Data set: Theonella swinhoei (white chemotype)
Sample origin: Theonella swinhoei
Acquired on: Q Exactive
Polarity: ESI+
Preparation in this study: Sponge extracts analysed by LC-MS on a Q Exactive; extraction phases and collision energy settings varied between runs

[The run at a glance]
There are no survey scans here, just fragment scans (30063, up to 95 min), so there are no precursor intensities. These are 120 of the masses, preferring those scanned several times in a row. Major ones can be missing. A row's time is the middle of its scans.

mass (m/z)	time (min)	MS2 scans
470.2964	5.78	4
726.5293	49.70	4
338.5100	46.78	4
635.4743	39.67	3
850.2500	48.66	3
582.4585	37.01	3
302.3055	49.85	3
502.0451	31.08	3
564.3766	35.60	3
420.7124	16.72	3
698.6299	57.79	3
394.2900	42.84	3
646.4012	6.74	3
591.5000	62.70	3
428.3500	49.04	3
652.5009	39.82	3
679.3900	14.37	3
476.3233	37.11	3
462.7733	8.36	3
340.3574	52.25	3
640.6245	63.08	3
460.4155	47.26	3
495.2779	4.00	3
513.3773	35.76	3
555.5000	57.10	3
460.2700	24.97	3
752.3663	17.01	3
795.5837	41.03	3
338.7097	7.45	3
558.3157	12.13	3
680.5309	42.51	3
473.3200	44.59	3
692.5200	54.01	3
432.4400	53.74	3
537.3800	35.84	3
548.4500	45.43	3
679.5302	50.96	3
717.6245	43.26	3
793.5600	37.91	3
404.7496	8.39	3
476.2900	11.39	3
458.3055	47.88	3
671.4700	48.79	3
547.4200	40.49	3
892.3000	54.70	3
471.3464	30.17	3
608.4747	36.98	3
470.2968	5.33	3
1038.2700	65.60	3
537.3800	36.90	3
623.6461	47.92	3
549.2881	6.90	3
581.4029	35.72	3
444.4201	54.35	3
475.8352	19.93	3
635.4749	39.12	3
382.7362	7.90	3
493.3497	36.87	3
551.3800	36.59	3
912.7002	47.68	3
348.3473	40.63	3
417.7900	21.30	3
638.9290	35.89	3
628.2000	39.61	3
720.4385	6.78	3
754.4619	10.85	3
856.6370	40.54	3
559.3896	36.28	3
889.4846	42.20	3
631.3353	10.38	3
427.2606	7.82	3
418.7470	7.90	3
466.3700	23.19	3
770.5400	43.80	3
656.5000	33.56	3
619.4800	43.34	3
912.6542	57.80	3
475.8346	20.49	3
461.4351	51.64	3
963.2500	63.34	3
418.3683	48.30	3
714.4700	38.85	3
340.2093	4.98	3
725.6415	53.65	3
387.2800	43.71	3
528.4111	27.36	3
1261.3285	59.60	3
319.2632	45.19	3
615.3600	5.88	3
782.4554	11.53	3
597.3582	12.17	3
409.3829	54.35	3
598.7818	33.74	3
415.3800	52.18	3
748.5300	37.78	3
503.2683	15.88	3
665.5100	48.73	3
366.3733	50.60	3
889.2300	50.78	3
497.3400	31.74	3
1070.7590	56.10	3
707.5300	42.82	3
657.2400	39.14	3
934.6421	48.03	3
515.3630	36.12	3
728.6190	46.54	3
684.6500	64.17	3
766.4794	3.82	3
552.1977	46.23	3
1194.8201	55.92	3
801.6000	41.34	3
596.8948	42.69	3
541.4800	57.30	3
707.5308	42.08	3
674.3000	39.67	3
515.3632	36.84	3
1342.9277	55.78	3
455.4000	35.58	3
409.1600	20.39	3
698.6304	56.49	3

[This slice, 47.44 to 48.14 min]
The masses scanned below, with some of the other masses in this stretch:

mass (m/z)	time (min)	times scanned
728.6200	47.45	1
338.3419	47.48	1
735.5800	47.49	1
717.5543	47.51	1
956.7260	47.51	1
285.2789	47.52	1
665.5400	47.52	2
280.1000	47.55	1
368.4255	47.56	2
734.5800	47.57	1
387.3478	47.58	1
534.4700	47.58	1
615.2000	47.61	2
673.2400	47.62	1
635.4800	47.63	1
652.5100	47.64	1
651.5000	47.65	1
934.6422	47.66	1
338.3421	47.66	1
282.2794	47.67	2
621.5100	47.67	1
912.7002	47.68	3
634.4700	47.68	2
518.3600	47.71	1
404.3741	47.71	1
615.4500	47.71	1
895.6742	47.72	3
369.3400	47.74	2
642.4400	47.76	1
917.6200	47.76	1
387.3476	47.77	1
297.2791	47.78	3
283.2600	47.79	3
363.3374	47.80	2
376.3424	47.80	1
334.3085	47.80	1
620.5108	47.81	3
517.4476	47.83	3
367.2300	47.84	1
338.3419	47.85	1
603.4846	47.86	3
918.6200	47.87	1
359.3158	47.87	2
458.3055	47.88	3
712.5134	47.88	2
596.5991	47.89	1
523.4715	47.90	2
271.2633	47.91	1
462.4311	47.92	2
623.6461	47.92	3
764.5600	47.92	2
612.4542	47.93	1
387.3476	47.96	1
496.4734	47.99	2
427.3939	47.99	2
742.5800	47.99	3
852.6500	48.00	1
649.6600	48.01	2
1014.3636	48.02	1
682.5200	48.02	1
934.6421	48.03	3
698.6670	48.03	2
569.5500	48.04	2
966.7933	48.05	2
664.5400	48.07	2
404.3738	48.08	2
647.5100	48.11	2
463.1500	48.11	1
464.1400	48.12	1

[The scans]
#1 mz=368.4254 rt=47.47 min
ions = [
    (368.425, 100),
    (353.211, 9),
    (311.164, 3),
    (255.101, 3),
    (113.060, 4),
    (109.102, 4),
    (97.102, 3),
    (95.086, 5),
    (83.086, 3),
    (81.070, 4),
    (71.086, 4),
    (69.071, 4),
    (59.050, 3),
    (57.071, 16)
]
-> By mass alone: 113.060 C6H9O2+, 109.102 C8H13+, 95.086 C7H11+, 71.086 C5H11+, 57.071 C4H9+.

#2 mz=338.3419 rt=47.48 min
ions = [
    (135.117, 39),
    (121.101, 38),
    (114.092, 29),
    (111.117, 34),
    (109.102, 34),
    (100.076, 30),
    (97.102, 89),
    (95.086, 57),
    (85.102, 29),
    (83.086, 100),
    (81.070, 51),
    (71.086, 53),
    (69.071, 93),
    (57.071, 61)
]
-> Assigned ions: 83.086 C6H11+, 69.071 C5H9+. Lipid FA 22:1 amide (C22H43NO, [M+H]+), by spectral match.

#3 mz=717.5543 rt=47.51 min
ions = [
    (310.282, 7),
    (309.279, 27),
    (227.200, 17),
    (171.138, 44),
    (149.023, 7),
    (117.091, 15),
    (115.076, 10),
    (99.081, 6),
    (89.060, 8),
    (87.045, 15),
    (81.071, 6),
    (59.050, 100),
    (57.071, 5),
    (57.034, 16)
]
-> By mass alone: 117.091 C6H13O2+, 115.076 C6H11O2+, 87.045 C4H7O2+, 59.050 C3H7O+, 57.034 C3H5O+.

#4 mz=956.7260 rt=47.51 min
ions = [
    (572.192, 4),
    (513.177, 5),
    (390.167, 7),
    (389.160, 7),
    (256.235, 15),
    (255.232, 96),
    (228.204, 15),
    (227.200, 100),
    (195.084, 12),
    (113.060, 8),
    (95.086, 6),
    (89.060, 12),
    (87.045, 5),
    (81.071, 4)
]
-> By mass alone: 113.060 C6H9O2+, 95.086 C7H11+, 89.060 C4H9O2+.

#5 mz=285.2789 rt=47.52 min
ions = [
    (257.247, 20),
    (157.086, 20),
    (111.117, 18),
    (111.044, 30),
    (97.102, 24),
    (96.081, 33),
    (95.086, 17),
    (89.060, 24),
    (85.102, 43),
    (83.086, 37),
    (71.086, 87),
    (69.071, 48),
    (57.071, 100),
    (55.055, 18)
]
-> By mass alone: 85.102 C6H13+, 83.086 C6H11+, 71.086 C5H11+, 69.071 C5H9+, 57.071 C4H9+.

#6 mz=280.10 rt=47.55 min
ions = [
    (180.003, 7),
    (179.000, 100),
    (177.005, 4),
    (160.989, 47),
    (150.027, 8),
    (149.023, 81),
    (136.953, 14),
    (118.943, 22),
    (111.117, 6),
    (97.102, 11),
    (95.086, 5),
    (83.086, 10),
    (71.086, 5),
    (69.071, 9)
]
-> By mass alone: 111.117 C8H15+, 97.102 C7H13+, 83.086 C6H11+, 71.086 C5H11+, 69.071 C5H9+.

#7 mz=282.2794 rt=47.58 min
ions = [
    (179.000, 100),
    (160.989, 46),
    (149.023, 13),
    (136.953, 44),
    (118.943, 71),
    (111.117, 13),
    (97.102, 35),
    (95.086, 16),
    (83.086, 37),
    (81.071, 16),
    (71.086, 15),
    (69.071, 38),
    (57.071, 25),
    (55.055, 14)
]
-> By mass alone: 97.102 C7H13+, 95.086 C7H11+, 83.086 C6H11+, 69.071 C5H9+, 57.071 C4H9+.

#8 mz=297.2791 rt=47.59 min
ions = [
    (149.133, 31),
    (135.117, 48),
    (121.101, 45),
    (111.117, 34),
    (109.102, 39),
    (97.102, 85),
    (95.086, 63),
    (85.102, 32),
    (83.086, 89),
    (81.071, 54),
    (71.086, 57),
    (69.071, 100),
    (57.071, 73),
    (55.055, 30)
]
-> Fragment formulas: 97.102 C7H13+, 95.086 C7H11+, 83.086 C6H11+, 71.086 C5H11+, 69.071 C5H9+, 57.071 C4H9+. Best formula C19H36O2 as [M+H]+; not identified further.

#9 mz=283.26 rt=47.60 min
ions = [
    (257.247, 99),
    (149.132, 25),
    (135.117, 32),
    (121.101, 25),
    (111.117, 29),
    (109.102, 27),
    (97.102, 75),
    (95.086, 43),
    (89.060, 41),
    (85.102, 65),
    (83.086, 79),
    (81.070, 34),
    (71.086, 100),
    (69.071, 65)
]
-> By mass alone: 83.086 C6H11+, 81.070 C6H9+, 71.086 C5H11+, 69.071 C5H9+.

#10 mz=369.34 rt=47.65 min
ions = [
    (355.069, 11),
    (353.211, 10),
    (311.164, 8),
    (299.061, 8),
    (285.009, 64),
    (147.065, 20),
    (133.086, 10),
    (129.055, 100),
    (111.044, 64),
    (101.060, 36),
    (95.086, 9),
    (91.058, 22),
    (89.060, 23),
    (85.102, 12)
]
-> By mass alone: 111.044 C6H7O2+, 101.060 C5H9O2+, 95.086 C7H11+, 89.060 C4H9O2+, 85.102 C6H13+.

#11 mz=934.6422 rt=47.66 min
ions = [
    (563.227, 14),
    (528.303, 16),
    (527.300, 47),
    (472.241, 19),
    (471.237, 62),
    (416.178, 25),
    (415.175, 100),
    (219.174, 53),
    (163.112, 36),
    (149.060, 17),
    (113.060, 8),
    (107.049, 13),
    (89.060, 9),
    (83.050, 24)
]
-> By mass alone: 113.060 C6H9O2+, 107.049 C7H7O+, 89.060 C4H9O2+, 83.050 C5H7O+.

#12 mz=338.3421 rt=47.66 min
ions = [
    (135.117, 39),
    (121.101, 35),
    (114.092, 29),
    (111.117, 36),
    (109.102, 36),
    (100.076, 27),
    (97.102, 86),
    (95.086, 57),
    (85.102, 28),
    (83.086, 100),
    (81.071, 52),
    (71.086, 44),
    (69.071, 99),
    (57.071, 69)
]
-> Assigned product ions: 83.086 C6H11+, 69.071 C5H9+. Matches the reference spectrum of FA 22:1 amide: C22H43NO, ion [M+H]+. The chain is known only by its carbons and double bonds. (fatty acid amide)

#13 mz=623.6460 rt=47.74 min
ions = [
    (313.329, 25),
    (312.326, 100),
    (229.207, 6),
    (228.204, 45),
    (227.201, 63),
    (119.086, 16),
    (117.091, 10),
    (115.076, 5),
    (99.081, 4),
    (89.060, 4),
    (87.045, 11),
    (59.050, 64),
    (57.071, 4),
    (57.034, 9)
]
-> Possibly a dimer of the ion at 312.326. By mass alone: 119.086 C9H11+, 117.091 C6H13O2+, 87.045 C4H7O2+, 59.050 C3H7O+, 57.034 C3H5O+.

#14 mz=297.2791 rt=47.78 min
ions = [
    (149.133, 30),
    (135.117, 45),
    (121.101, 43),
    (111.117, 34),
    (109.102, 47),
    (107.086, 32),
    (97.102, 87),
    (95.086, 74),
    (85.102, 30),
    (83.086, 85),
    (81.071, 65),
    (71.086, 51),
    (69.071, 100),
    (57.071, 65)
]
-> Ion C19H37O2+; neutral C19H36O2, RDBE 2; structure open.

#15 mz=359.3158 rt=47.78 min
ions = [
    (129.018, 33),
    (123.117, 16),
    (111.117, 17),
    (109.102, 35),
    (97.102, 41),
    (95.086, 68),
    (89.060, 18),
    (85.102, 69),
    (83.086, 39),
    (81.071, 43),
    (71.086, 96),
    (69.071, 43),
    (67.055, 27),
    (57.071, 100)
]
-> MG 18:0, C21H42O4, [M+H]+ (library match). Branching and the place of the chain on the backbone are not determined. Belongs to monoacylglycerol.

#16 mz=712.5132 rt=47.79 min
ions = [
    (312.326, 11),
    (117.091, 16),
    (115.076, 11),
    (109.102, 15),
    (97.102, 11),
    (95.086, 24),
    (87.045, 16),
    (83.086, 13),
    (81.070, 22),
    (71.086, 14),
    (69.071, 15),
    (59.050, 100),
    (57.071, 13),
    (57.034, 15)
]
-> By mass alone: 117.091 C6H13O2+, 95.086 C7H11+, 87.045 C4H7O2+, 81.070 C6H9+, 59.050 C3H7O+.

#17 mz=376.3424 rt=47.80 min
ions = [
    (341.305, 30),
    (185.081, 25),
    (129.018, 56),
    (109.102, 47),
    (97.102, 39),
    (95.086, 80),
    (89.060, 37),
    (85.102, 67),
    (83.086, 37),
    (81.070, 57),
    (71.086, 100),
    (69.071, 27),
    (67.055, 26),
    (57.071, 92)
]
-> [M+NH4]+ of C21H42O4. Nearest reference: MG 18:0; the fit is partial. Class: monoacylglycerol.

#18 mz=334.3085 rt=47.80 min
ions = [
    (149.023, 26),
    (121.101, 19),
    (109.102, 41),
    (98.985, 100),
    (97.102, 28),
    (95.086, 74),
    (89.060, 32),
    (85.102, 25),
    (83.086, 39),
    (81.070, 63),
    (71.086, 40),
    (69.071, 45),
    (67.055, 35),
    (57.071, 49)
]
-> By mass alone: 109.102 C8H13+, 95.086 C7H11+, 81.070 C6H9+, 69.071 C5H9+, 57.071 C4H9+.

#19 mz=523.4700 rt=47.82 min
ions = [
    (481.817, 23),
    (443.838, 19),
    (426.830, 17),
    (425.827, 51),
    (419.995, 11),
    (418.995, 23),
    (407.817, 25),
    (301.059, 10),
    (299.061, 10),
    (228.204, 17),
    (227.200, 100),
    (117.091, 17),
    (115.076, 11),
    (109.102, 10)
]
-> By mass alone: 117.091 C6H13O2+, 115.076 C6H11O2+, 109.102 C8H13+.

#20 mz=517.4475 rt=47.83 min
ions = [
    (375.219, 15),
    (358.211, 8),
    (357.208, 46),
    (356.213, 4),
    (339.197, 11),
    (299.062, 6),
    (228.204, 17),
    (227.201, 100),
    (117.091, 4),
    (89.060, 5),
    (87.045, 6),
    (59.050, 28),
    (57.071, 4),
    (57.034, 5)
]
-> By mass alone: 87.045 C4H7O2+, 59.050 C3H7O+.

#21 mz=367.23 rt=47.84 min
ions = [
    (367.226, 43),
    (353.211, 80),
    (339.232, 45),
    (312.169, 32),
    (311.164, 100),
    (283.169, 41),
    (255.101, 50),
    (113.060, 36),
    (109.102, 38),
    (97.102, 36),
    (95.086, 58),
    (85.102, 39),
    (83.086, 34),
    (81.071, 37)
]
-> By mass alone: 109.102 C8H13+, 97.102 C7H13+, 95.086 C7H11+, 85.102 C6H13+, 81.071 C6H9+.

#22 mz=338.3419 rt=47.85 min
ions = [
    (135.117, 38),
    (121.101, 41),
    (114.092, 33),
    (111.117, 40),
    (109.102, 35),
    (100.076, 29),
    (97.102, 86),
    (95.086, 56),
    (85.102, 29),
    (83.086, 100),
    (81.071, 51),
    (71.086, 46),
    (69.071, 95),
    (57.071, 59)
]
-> [M+H]+ of FA 22:1 amide, C22H43NO; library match, given at the level the spectrum supports. Double-bond position and branching are not determined.

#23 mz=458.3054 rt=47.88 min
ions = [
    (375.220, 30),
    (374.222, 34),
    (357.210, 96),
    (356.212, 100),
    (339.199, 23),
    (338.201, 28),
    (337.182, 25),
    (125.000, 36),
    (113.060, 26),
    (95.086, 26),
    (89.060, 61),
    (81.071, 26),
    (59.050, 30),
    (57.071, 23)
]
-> By mass alone: 113.060 C6H9O2+, 95.086 C7H11+, 89.060 C4H9O2+, 81.071 C6H9+, 59.050 C3H7O+.

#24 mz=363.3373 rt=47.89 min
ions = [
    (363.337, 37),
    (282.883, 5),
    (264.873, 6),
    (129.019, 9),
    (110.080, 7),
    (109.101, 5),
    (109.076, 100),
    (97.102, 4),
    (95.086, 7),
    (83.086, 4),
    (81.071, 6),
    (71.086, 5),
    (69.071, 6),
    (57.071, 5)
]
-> By mass alone: 109.076 C6H9N2+, 95.086 C7H11+, 81.071 C6H9+, 69.071 C5H9+, 57.071 C4H9+.

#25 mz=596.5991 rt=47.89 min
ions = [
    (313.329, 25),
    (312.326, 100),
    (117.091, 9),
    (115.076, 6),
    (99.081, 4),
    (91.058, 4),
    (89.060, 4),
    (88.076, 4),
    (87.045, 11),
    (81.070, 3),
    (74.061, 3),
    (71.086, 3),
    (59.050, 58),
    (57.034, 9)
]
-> By mass alone: 117.091 C6H13O2+, 115.076 C6H11O2+, 87.045 C4H7O2+, 59.050 C3H7O+, 57.034 C3H5O+.

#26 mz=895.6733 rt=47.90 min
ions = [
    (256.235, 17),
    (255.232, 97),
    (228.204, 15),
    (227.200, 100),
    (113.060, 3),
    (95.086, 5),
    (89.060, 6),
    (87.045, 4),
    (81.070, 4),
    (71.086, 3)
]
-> By mass alone: 95.086 C7H11+, 89.060 C4H9O2+.

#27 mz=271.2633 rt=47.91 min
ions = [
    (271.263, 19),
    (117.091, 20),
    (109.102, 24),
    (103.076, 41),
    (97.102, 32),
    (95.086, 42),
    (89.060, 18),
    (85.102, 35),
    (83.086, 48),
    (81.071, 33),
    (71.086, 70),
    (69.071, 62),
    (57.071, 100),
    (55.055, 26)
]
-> Fragments: 103.076 C5H11O2+, 95.086 C7H11+, 83.086 C6H11+, 71.086 C5H11+, 69.071 C5H9+, 57.071 C4H9+. Ion C17H35O2+; neutral C17H34O2, RDBE 1; structure open.

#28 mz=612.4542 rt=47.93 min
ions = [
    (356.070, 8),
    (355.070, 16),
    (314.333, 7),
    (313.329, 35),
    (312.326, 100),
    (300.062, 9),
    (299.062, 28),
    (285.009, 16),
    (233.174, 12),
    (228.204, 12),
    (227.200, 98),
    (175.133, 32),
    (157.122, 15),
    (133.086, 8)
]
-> Likely siloxane background ion. Confidence 0.95.

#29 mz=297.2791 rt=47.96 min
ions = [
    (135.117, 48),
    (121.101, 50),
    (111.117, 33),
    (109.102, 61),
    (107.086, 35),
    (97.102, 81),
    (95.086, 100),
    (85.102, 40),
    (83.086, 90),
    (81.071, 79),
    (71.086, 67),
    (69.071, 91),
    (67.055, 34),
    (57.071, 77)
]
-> Fragments: 121.101 C9H13+, 109.102 C8H13+, 97.102 C7H13+, 95.086 C7H11+, 83.086 C6H11+, 81.071 C6H9+. [M+H]+ of C19H36O2. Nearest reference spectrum Lactobacillic acid, C(CCCC)CC1CC1CCCCCCCCCC(=O)O; the fit is partial, so an isomer is as likely. The isomer FA 18:1 methyl ester fits about as well.

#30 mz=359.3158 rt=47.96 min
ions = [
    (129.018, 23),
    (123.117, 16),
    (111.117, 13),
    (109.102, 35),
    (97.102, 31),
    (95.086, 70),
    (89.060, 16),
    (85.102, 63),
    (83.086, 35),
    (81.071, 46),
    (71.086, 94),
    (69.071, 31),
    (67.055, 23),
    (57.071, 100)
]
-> Peaks explained: 95.086 C7H11+, 71.086 C5H11+, 57.071 C4H9+. MG 18:0, C21H42O4, [M+H]+ (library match). The spectrum gives chain length, not branching or attachment site. (monoacylglycerol)

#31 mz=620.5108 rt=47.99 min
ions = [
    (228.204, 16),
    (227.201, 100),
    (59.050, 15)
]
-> By mass alone: 59.050 C3H7O+.

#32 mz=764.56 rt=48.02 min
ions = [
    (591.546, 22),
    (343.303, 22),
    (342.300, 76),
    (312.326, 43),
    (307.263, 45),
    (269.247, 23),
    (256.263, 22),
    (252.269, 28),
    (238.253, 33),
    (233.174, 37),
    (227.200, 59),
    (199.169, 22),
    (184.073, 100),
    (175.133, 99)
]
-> Level 3: PC O-36:6 | C44H78NO7P | [M+H]+.

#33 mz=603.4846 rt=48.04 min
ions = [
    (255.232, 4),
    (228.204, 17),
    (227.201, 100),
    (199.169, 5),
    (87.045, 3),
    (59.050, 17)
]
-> By mass alone: 59.050 C3H7O+.

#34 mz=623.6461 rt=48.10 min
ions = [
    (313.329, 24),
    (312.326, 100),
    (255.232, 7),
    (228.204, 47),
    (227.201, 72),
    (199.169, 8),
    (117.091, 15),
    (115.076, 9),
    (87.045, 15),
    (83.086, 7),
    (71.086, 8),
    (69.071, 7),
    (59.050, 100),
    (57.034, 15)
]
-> Possibly a dimer of the ion at 312.326. By mass alone: 117.091 C6H13O2+, 115.076 C6H11O2+, 87.045 C4H7O2+, 59.050 C3H7O+, 57.034 C3H5O+.

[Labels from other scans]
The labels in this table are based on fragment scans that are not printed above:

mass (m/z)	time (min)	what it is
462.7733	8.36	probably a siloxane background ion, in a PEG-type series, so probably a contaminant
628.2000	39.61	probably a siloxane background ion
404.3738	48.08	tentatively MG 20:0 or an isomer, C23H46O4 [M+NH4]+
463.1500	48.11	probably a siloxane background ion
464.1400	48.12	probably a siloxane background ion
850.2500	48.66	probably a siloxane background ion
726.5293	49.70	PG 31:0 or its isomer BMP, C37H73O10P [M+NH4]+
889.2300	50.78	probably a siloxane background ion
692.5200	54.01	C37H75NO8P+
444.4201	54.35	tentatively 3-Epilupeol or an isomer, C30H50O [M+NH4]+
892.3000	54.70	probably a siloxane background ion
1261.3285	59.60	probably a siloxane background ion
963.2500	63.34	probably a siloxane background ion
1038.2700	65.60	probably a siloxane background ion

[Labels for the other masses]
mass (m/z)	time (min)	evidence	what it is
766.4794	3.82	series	probably an ethoxylated polymer, one of a series 44.026 Da apart in neutral mass
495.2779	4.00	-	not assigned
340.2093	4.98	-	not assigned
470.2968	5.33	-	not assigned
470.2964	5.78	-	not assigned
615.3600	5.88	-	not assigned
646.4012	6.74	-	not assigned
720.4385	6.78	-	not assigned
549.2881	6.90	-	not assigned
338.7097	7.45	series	probably an ethoxylated polymer, one of a series 44.026 Da apart in neutral mass
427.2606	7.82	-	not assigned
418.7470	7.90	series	probably an ethoxylated polymer, one of a series 44.026 Da apart in neutral mass
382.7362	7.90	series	probably an ethoxylated polymer, one of a series 44.026 Da apart in neutral mass
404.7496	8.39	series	probably an ethoxylated polymer, one of a series 44.026 Da apart in neutral mass
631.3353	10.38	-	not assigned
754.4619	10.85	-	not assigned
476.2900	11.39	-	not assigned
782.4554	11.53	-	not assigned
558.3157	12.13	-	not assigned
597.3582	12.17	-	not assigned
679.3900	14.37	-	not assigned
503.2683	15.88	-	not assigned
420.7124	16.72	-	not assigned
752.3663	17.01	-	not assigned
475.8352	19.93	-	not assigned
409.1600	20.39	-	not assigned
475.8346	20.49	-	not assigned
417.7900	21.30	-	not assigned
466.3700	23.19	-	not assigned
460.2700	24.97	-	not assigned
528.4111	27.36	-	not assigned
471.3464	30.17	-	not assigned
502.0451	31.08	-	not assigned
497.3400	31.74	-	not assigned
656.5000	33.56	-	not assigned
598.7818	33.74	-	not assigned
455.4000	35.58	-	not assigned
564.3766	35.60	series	probably an ethoxylated polymer, one of a series 44.026 Da apart in neutral mass
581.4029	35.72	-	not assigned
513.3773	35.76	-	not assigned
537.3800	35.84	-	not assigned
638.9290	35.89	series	probably an ethoxylated polymer, one of a series 44.026 Da apart in neutral mass
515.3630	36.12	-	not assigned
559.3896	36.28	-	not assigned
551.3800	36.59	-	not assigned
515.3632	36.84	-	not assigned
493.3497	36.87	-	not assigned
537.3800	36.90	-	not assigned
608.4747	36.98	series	probably an ethoxylated polymer, one of a series 44.026 Da apart in neutral mass
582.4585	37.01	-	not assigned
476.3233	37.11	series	probably an ethoxylated polymer, one of a series 44.026 Da apart in neutral mass
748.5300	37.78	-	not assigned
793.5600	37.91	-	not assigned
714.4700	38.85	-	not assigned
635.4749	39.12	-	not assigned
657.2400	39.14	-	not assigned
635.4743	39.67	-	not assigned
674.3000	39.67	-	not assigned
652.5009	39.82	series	probably an ethoxylated polymer, one of a series 44.026 Da apart in neutral mass
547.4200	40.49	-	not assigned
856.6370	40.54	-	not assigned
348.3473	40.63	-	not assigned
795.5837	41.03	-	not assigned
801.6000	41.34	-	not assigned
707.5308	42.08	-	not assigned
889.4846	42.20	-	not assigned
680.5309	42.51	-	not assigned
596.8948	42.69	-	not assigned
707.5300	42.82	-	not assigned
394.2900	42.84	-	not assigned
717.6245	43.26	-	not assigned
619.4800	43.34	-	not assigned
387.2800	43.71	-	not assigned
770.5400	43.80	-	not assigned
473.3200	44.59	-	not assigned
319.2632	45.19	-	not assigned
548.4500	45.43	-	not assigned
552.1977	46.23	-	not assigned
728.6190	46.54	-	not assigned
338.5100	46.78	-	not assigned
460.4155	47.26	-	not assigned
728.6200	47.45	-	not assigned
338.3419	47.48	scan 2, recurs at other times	putatively FA 22:1 amide, C22H43NO [M+H]+, usually a lab contaminant (perhaps background, or a peak's tail)
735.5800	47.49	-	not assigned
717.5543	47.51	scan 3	not assigned
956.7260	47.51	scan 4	not assigned
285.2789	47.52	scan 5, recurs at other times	not assigned (perhaps background, or a peak's tail)
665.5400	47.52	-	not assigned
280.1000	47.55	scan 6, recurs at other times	not assigned (perhaps background, or a peak's tail)
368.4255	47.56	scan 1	not assigned
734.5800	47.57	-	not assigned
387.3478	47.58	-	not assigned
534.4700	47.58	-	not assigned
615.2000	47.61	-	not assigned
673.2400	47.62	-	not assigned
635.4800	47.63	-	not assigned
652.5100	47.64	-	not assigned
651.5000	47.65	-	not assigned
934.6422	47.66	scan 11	not assigned
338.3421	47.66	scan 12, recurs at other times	putatively FA 22:1 amide, C22H43NO [M+H]+, usually a lab contaminant (perhaps background, or a peak's tail)
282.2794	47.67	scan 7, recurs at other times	not assigned (perhaps background, or a peak's tail)
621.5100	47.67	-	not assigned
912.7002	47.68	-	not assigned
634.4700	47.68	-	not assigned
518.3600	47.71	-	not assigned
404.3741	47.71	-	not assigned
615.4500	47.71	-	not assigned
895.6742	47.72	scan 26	not assigned
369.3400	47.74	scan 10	not assigned
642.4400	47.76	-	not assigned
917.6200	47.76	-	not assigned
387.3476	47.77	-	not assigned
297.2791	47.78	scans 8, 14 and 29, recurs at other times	tentatively Lactobacillic acid or an isomer, C19H36O2 [M+H]+ (perhaps background, or a peak's tail)
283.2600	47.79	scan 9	not assigned
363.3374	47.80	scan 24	not assigned
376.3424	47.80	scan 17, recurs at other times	tentatively MG 18:0 or an isomer, C21H42O4 [M+NH4]+ (perhaps background, or a peak's tail)
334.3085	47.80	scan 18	not assigned
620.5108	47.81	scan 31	not assigned
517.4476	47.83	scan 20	not assigned
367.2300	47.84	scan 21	not assigned
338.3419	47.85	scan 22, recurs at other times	putatively FA 22:1 amide, C22H43NO [M+H]+, usually a lab contaminant (perhaps background, or a peak's tail)
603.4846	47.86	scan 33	not assigned
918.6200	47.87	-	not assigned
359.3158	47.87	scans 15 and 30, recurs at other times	putatively MG 18:0, C21H42O4 [M+H]+ (perhaps background, or a peak's tail)
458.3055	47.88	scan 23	not assigned
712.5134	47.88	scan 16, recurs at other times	not assigned (perhaps background, or a peak's tail)
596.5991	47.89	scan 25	not assigned
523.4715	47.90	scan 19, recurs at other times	not assigned (perhaps background, or a peak's tail)
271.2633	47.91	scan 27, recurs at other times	C17H35O2+ (perhaps background, or a peak's tail)
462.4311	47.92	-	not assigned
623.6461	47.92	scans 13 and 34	not assigned
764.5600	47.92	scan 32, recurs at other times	PC O-36:6, C44H78NO7P [M+H]+ (perhaps background, or a peak's tail)
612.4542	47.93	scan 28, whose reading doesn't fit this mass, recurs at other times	not assigned (perhaps background, or a peak's tail)
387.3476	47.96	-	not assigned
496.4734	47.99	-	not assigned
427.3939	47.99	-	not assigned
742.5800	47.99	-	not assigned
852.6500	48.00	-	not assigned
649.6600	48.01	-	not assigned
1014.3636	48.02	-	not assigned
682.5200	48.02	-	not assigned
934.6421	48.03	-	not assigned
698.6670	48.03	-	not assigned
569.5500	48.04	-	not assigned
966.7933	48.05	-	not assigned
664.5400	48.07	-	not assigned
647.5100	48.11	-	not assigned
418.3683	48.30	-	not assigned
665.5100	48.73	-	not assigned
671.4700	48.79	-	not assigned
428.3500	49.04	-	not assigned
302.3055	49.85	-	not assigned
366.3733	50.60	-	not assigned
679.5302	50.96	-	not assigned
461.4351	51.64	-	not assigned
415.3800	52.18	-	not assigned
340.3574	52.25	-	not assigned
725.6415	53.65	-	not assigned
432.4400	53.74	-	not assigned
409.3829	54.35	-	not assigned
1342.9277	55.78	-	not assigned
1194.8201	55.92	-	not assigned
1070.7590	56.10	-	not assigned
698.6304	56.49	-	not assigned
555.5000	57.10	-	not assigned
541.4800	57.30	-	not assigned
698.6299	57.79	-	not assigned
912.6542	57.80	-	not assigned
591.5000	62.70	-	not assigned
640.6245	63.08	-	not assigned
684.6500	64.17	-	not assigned